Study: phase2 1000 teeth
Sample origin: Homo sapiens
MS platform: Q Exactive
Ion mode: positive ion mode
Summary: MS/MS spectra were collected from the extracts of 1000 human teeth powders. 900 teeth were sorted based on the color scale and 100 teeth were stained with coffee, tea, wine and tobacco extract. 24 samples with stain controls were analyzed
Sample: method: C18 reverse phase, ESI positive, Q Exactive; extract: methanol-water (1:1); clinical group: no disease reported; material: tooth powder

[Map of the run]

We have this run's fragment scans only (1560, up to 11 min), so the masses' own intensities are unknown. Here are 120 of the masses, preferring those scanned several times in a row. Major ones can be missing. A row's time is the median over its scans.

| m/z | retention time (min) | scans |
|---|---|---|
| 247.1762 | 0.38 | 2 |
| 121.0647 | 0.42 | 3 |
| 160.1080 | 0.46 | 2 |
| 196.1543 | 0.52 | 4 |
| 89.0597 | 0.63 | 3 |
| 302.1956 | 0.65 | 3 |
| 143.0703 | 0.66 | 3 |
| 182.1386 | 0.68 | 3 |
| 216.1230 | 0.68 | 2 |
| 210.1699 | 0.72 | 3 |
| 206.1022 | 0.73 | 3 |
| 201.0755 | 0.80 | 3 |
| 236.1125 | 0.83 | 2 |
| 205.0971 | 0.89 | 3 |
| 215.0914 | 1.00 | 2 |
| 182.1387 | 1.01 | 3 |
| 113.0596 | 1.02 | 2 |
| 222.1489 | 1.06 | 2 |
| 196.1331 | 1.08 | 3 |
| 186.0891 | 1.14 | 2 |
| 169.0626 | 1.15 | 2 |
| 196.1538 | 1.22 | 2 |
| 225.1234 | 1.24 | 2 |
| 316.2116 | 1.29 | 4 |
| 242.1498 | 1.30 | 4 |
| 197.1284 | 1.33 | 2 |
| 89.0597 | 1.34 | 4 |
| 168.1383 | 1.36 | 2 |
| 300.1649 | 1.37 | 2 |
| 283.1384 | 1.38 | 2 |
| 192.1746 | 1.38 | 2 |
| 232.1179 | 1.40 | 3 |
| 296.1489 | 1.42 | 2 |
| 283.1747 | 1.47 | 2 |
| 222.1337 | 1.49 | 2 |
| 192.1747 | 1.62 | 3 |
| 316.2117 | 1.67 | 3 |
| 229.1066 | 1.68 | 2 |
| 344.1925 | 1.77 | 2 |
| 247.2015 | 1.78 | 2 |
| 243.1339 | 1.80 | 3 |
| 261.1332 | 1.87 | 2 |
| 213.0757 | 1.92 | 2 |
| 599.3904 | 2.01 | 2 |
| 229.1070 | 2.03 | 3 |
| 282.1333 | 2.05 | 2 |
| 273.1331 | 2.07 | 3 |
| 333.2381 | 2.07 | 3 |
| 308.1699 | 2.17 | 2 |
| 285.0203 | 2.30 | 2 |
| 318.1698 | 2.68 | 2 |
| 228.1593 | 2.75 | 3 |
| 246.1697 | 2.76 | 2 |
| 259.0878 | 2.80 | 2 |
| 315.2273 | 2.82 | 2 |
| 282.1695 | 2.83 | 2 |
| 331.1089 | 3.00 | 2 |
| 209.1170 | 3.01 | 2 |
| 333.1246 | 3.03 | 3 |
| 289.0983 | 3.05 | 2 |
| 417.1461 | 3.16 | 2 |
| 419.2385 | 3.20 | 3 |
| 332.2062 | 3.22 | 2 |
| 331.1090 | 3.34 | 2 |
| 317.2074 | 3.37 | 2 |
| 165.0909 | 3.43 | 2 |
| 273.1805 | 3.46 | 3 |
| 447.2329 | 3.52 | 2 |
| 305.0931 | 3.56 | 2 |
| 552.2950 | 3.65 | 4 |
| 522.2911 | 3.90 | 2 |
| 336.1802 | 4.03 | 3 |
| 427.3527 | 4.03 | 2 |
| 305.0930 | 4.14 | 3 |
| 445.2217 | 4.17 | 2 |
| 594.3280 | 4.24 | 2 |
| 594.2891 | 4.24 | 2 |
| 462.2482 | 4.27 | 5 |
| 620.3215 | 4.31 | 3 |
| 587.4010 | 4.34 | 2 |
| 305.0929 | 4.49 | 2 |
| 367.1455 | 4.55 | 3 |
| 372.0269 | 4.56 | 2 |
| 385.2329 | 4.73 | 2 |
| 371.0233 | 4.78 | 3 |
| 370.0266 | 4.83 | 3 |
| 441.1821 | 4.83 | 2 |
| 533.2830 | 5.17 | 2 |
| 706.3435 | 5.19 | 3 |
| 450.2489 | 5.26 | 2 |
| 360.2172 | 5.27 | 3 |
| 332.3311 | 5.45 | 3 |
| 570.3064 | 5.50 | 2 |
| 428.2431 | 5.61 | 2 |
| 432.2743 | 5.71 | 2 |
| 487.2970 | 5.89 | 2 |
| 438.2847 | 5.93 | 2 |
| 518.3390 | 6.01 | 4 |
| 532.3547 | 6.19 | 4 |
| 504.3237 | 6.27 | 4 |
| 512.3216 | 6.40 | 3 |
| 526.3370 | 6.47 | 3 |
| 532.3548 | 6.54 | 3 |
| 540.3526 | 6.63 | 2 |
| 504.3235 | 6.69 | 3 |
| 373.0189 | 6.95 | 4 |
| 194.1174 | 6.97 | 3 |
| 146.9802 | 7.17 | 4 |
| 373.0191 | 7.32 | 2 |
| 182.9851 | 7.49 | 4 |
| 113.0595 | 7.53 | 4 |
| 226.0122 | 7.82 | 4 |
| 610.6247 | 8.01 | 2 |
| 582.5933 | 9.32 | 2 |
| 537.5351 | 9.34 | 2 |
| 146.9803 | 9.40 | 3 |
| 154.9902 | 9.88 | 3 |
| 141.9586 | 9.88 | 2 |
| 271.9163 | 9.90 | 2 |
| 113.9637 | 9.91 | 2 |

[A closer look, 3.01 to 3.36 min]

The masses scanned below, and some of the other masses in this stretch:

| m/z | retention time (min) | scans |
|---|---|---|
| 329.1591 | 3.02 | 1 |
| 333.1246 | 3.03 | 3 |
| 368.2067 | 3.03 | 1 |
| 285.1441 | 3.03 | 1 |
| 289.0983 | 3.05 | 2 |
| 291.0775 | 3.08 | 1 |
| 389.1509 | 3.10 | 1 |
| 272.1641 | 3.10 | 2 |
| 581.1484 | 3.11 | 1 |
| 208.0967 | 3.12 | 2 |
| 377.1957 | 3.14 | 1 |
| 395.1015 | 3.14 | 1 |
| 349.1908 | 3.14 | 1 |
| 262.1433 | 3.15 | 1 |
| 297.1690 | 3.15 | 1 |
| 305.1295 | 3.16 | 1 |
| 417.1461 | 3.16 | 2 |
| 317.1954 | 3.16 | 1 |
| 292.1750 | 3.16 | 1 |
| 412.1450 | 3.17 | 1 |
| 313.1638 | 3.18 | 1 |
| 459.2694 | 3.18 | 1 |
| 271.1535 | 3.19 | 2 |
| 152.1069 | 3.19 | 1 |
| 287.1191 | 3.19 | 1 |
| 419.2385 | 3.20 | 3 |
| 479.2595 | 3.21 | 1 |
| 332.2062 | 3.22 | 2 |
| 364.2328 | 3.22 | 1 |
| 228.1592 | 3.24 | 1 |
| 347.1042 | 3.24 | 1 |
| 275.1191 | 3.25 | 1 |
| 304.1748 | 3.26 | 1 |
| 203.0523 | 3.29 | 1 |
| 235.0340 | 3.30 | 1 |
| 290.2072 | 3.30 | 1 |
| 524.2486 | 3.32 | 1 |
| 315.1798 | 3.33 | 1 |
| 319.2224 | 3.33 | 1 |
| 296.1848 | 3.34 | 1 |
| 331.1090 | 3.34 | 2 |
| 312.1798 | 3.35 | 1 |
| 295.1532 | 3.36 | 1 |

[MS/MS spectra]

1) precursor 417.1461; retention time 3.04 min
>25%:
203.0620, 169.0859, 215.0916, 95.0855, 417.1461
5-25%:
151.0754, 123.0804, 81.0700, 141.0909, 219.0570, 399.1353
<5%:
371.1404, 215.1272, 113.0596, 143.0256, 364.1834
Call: Candidate ion formulas, none certain: C22H26O6P+ 0.64. Assuming C22H26O6P+: peaks explained: 399.1353 C22H24O5P+, 371.1404 C21H24O4P+, 169.0859 C9H13O3+, 151.0754 C9H11O2+, 141.0909 C8H13O2+, 123.0804 C8H11O+, 95.0855 C7H11+, 81.0700 C6H9+.

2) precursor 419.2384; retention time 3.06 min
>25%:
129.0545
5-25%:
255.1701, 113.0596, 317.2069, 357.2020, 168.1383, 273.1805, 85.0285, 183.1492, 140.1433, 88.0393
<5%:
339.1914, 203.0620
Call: C19H35N2O8+; most likely C19H34N2O8 as [M+H]+. No structure assigned.
Fragment ions: 357.2020 = C17H29N2O6+ | 339.1914 = C17H27N2O5+ | 317.2069 = C15H29N2O5+ | 273.1805 = C13H25N2O4+ | 255.1701 = C13H23N2O3+ | 183.1492 = C10H19N2O+ | 168.1383 = C10H18NO+ | 140.1433 = C9H18N+ | 129.0545 = C6H9O3+ | 113.0596 = C6H9O2+ | 88.0393 = C3H6NO2+ | 85.0285 = C4H5O2+

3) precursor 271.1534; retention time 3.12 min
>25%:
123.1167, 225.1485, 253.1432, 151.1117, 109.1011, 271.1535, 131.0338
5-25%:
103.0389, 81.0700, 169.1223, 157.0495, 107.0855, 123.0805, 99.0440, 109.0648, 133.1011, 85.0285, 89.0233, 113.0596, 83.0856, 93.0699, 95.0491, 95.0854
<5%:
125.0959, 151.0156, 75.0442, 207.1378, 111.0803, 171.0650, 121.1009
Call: Ion formula C14H23O5+; adduct and structure open.
Fragment ions: 271.1535 = C14H23O5+ precursor | 253.1432 = C14H21O4+ | 225.1485 = C13H21O3+ | 207.1378 = C13H19O2+ | 169.1223 = C10H17O2+ | 157.0495 = C7H9O4+ | 151.1117 = C10H15O+ | 133.1011 = C10H13+ | 131.0338 = C5H7O4+ | 125.0959 = C8H13O+ | 123.1167 = C9H15+ | 123.0805 = C8H11O+ | 113.0596 = C6H9O2+ | 109.1011 = C8H13+ | 109.0648 = C7H9O+ | 107.0855 = C8H11+ | 103.0389 = C4H7O3+ | 99.0440 = C5H7O2+ | 95.0854 = C7H11+ | 95.0491 = C6H7O+ | 93.0699 = C7H9+ | 89.0233 = C3H5O3+ | 85.0285 = C4H5O2+ | 83.0856 = C6H11+ | 81.0700 = C6H9+ | 75.0442 = C3H7O2+

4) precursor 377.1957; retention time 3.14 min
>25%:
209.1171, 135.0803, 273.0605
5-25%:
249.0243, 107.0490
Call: [M+H]+ of C21H28O6, probably Bisphenol A bis(2,3-dihydroxypropyl) ether, CC(C)(c1ccc(OCC(O)CO)cc1)c1ccc(OCC(O)CO)cc1.
Chance of each structure for C21H28O6 [M+H]+: 0.75 Bisphenol A bis(2,3-dihydroxypropyl) ether, CC(C)(c1ccc(OCC(O)CO)cc1)c1ccc(OCC(O)CO)cc1 | 0.25 other
Fragment ions: 209.1171 = C12H17O3+ | 135.0803 = C9H11O+ | 107.0490 = C7H7O+

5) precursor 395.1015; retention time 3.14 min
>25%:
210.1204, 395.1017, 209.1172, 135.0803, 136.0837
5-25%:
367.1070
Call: Candidate ion formulas, none certain: C16H19N4O6S+ 0.73. The first would be C16H18N4O6S as [M+H]+. Assuming C16H19N4O6S+: assigned ions: 367.1070 C15H19N4O5S+, 209.1172 C12H17O3+, 135.0803 C9H11O+.

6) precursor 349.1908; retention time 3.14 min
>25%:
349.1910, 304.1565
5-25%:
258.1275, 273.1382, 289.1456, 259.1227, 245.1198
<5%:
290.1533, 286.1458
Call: C22H25N2O2+; most likely C22H24N2O2 as [M+H]+. No structure assigned. Likely class: Organonitrogen compounds.
Fragment ions: 349.1910 = C22H25N2O2+ precursor | 304.1565 = C20H20N2O+• | 290.1533 = C20H20NO+ | 289.1456 = C20H19NO+• | 273.1382 = C19H17N2+ | 259.1227 = C18H15N2+ | 258.1275 = C19H16N+

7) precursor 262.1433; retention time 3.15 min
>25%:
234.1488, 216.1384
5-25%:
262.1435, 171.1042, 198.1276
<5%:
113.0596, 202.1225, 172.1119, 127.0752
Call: C15H20NO3+; most likely C15H19NO3 as [M+H]+. No structure assigned.
Fragment ions: 262.1435 = C15H20NO3+ precursor | 234.1488 = C14H20NO2+ | 216.1384 = C14H18NO+ | 198.1276 = C14H16N+

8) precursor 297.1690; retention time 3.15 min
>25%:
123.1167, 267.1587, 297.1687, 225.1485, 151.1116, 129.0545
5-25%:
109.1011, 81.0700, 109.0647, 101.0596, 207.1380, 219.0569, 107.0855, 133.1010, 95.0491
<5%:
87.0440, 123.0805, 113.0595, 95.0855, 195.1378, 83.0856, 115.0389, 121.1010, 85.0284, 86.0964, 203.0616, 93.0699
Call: Tentative composition C16H25O5+.
Fragment ions: 297.1687 = C16H25O5+ precursor | 267.1587 = C15H23O4+ | 225.1485 = C13H21O3+ | 207.1380 = C13H19O2+ | 195.1378 = C12H19O2+ | 151.1116 = C10H15O+ | 133.1010 = C10H13+ | 129.0545 = C6H9O3+ | 123.1167 = C9H15+ | 123.0805 = C8H11O+ | 113.0595 = C6H9O2+ | 109.1011 = C8H13+ | 109.0647 = C7H9O+ | 107.0855 = C8H11+ | 101.0596 = C5H9O2+ | 95.0855 = C7H11+ | 95.0491 = C6H7O+ | 87.0440 = C4H7O2+ | 83.0856 = C6H11+ | 81.0700 = C6H9+

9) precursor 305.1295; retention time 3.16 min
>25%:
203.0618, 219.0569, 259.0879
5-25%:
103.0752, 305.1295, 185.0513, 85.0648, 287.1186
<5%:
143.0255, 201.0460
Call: Mass differences fit C2H6O to 259.0879. Candidate ion formulas, none certain: C16H18FN2O3+ 0.54; C17H22O3P+ 0.25; C18H22ClO2+ 0.19. The first would be C16H17FN2O3 as [M+H]+. Assuming C16H18FN2O3+: fragment formulas: 287.1186 C16H16FN2O2+, 259.0879 C14H12FN2O2+, 219.0569 C11H8FN2O2+, 203.0618 C11H8FN2O+, 185.0513 C11H6FN2+, 143.0255 C5H4FN2O2+, 103.0752 C5H11O2+, 85.0648 C5H9O+.

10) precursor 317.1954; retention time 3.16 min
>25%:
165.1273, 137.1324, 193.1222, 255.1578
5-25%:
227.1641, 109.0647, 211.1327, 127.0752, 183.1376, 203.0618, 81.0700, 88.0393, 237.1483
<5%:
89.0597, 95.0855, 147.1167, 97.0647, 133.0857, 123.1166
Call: C16H29O6+; most likely C16H28O6 as [M+H]+. No structure assigned.
Fragment ions: 237.1483 = C14H21O3+ | 227.1641 = C13H23O3+ | 211.1327 = C12H19O3+ | 183.1376 = C11H19O2+ | 165.1273 = C11H17O+ | 147.1167 = C11H15+ | 137.1324 = C10H17+ | 127.0752 = C7H11O2+ | 109.0647 = C7H9O+ | 95.0855 = C7H11+ | 89.0597 = C4H9O2+ | 81.0700 = C6H9+

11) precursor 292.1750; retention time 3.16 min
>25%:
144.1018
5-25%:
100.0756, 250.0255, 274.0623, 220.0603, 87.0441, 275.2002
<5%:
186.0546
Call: Tentative composition C13H26NO6+. A better scan would help confirm this.
Fragment ions: 87.0441 = C4H7O2+

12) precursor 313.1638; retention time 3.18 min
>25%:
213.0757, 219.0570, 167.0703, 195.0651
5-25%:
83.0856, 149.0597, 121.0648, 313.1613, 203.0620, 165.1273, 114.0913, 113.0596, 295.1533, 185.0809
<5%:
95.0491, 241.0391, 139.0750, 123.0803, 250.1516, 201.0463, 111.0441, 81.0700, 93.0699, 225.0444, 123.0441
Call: Tentative composition C16H25O6+.
Fragment ions: 313.1613 = C16H25O6+ precursor | 295.1533 = C16H23O5+ | 213.0757 = C10H13O5+ | 195.0651 = C10H11O4+ | 185.0809 = C9H13O4+ | 167.0703 = C9H11O3+ | 165.1273 = C11H17O+ | 149.0597 = C9H9O2+ | 139.0750 = C8H11O2+ | 123.0803 = C8H11O+ | 121.0648 = C8H9O+ | 113.0596 = C6H9O2+ | 95.0491 = C6H7O+ | 83.0856 = C6H11+

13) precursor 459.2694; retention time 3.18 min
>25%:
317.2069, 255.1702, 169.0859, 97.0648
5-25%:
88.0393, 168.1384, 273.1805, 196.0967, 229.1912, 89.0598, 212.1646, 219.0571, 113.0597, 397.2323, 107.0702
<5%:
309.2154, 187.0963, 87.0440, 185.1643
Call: C22H39N2O8+; most likely C22H38N2O8 as [M+H]+. No structure assigned.
Fragment ions: 397.2323 = C20H33N2O6+ | 317.2069 = C15H29N2O5+ | 273.1805 = C13H25N2O4+ | 255.1702 = C13H23N2O3+ | 229.1912 = C12H25N2O2+ | 212.1646 = C12H22NO2+ | 196.0967 = C10H14NO3+ | 187.0963 = C9H15O4+ | 169.0859 = C9H13O3+ | 168.1384 = C10H18NO+ | 113.0597 = C6H9O2+ | 107.0702 = C4H11O3+ | 97.0648 = C6H9O+ | 89.0598 = C4H9O2+ | 88.0393 = C3H6NO2+ | 87.0440 = C4H7O2+

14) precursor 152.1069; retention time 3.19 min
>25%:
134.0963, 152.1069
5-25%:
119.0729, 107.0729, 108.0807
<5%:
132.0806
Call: Ion formula C9H14NO+; adduct and structure open.
Fragment ions: 152.1069 = C9H14NO+ precursor | 134.0963 = C9H12N+ | 119.0729 = C8H9N+• | 108.0807 = C7H10N+ | 107.0729 = C7H9N+•

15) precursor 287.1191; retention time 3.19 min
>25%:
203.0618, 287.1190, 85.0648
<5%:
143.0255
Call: Low-mass fragments fit 85.0648 C5H9O+. Candidate ion formulas, none certain: C17H20O2P+ 0.70; C18H20ClO+ 0.28.

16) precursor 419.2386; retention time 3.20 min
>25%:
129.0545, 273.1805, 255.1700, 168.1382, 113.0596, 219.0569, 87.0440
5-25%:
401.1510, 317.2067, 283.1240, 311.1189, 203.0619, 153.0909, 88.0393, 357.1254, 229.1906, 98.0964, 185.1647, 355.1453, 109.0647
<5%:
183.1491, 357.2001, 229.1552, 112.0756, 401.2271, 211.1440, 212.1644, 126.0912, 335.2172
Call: C19H35N2O8+; most likely C19H34N2O8 as [M+H]+. No structure assigned.
Fragment ions: 401.2271 = C19H33N2O7+ | 317.2067 = C15H29N2O5+ | 273.1805 = C13H25N2O4+ | 255.1700 = C13H23N2O3+ | 229.1906 = C12H25N2O2+ | 229.1552 = C11H21N2O3+ | 185.1647 = C10H21N2O+ | 183.1491 = C10H19N2O+ | 168.1382 = C10H18NO+ | 153.0909 = C9H13O2+ | 129.0545 = C6H9O3+ | 113.0596 = C6H9O2+ | 112.0756 = C6H10NO+ | 109.0647 = C7H9O+ | 98.0964 = C6H12N+ | 88.0393 = C3H6NO2+ | 87.0440 = C4H7O2+

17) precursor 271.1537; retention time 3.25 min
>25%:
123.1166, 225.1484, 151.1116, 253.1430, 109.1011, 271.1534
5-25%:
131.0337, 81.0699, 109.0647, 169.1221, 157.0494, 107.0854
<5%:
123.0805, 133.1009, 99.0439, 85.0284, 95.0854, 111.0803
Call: Ion formula C14H23O5+; adduct and structure open.
Fragment ions: 271.1534 = C14H23O5+ precursor | 253.1430 = C14H21O4+ | 225.1484 = C13H21O3+ | 169.1221 = C10H17O2+ | 157.0494 = C7H9O4+ | 151.1116 = C10H15O+ | 133.1009 = C10H13+ | 131.0337 = C5H7O4+ | 123.1166 = C9H15+ | 123.0805 = C8H11O+ | 109.1011 = C8H13+ | 109.0647 = C7H9O+ | 107.0854 = C8H11+ | 99.0439 = C5H7O2+ | 85.0284 = C4H5O2+ | 81.0699 = C6H9+

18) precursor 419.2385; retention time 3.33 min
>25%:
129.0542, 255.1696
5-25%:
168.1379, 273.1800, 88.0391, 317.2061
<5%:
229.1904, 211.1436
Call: C19H35N2O8+; most likely C19H34N2O8 as [M+H]+. No structure assigned.
Fragment ions: 317.2061 = C15H29N2O5+ | 273.1800 = C13H25N2O4+ | 255.1696 = C13H23N2O3+ | 168.1379 = C10H18NO+ | 129.0542 = C6H9O3+ | 88.0391 = C3H6NO2+

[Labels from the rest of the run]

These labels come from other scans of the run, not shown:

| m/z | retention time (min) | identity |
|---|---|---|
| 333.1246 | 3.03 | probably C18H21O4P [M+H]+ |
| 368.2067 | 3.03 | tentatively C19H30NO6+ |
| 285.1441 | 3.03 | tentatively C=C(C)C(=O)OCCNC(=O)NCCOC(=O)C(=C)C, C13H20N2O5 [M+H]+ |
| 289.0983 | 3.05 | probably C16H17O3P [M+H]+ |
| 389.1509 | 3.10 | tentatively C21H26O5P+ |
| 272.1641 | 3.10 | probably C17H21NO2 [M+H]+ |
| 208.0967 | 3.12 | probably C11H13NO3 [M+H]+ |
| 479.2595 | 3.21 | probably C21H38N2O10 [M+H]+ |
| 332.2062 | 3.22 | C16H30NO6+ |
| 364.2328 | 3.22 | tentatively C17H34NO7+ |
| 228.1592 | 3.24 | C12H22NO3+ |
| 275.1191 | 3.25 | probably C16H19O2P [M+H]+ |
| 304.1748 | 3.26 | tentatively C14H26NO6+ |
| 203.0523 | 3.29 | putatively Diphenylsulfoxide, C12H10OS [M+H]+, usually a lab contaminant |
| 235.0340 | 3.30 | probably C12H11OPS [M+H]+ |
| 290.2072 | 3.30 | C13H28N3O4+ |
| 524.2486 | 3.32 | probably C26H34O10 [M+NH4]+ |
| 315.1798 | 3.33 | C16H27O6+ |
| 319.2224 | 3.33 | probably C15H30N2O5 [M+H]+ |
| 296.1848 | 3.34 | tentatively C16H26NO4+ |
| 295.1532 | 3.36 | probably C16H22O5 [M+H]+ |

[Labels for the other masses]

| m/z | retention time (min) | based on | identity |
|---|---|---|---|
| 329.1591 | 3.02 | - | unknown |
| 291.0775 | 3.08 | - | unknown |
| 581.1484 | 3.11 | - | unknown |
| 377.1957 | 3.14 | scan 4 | likely Bisphenol A bis(2,3-dihydroxypropyl) ether, C21H28O6 [M+H]+, usually a lab contaminant |
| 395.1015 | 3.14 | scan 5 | unknown |
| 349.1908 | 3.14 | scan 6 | probably C22H24N2O2 [M+H]+ |
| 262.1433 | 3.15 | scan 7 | probably C15H19NO3 [M+H]+ |
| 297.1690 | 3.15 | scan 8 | tentatively C16H25O5+ |
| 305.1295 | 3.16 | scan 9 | unknown |
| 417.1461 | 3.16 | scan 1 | unknown |
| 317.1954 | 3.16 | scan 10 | probably C16H28O6 [M+H]+ |
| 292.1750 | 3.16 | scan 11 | tentatively C13H26NO6+ |
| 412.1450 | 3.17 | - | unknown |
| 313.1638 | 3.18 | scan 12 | tentatively C16H25O6+ |
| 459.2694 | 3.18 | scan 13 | probably C22H38N2O8 [M+H]+ |
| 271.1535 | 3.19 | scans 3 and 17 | C14H23O5+ |
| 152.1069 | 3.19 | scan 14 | C9H14NO+ |
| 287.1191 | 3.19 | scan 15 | unknown |
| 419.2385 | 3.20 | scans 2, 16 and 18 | probably C19H34N2O8 [M+H]+ |
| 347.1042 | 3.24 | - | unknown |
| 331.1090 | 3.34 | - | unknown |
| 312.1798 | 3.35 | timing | probably [M+NH4]+ of the molecule that gives 295.1532 (C16H22O5) |

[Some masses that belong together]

- At 3.36 min, 2 masses probably come from one molecule, C16H22O5: 295.1532 [M+H]+ and 312.1798 [M+NH4]+.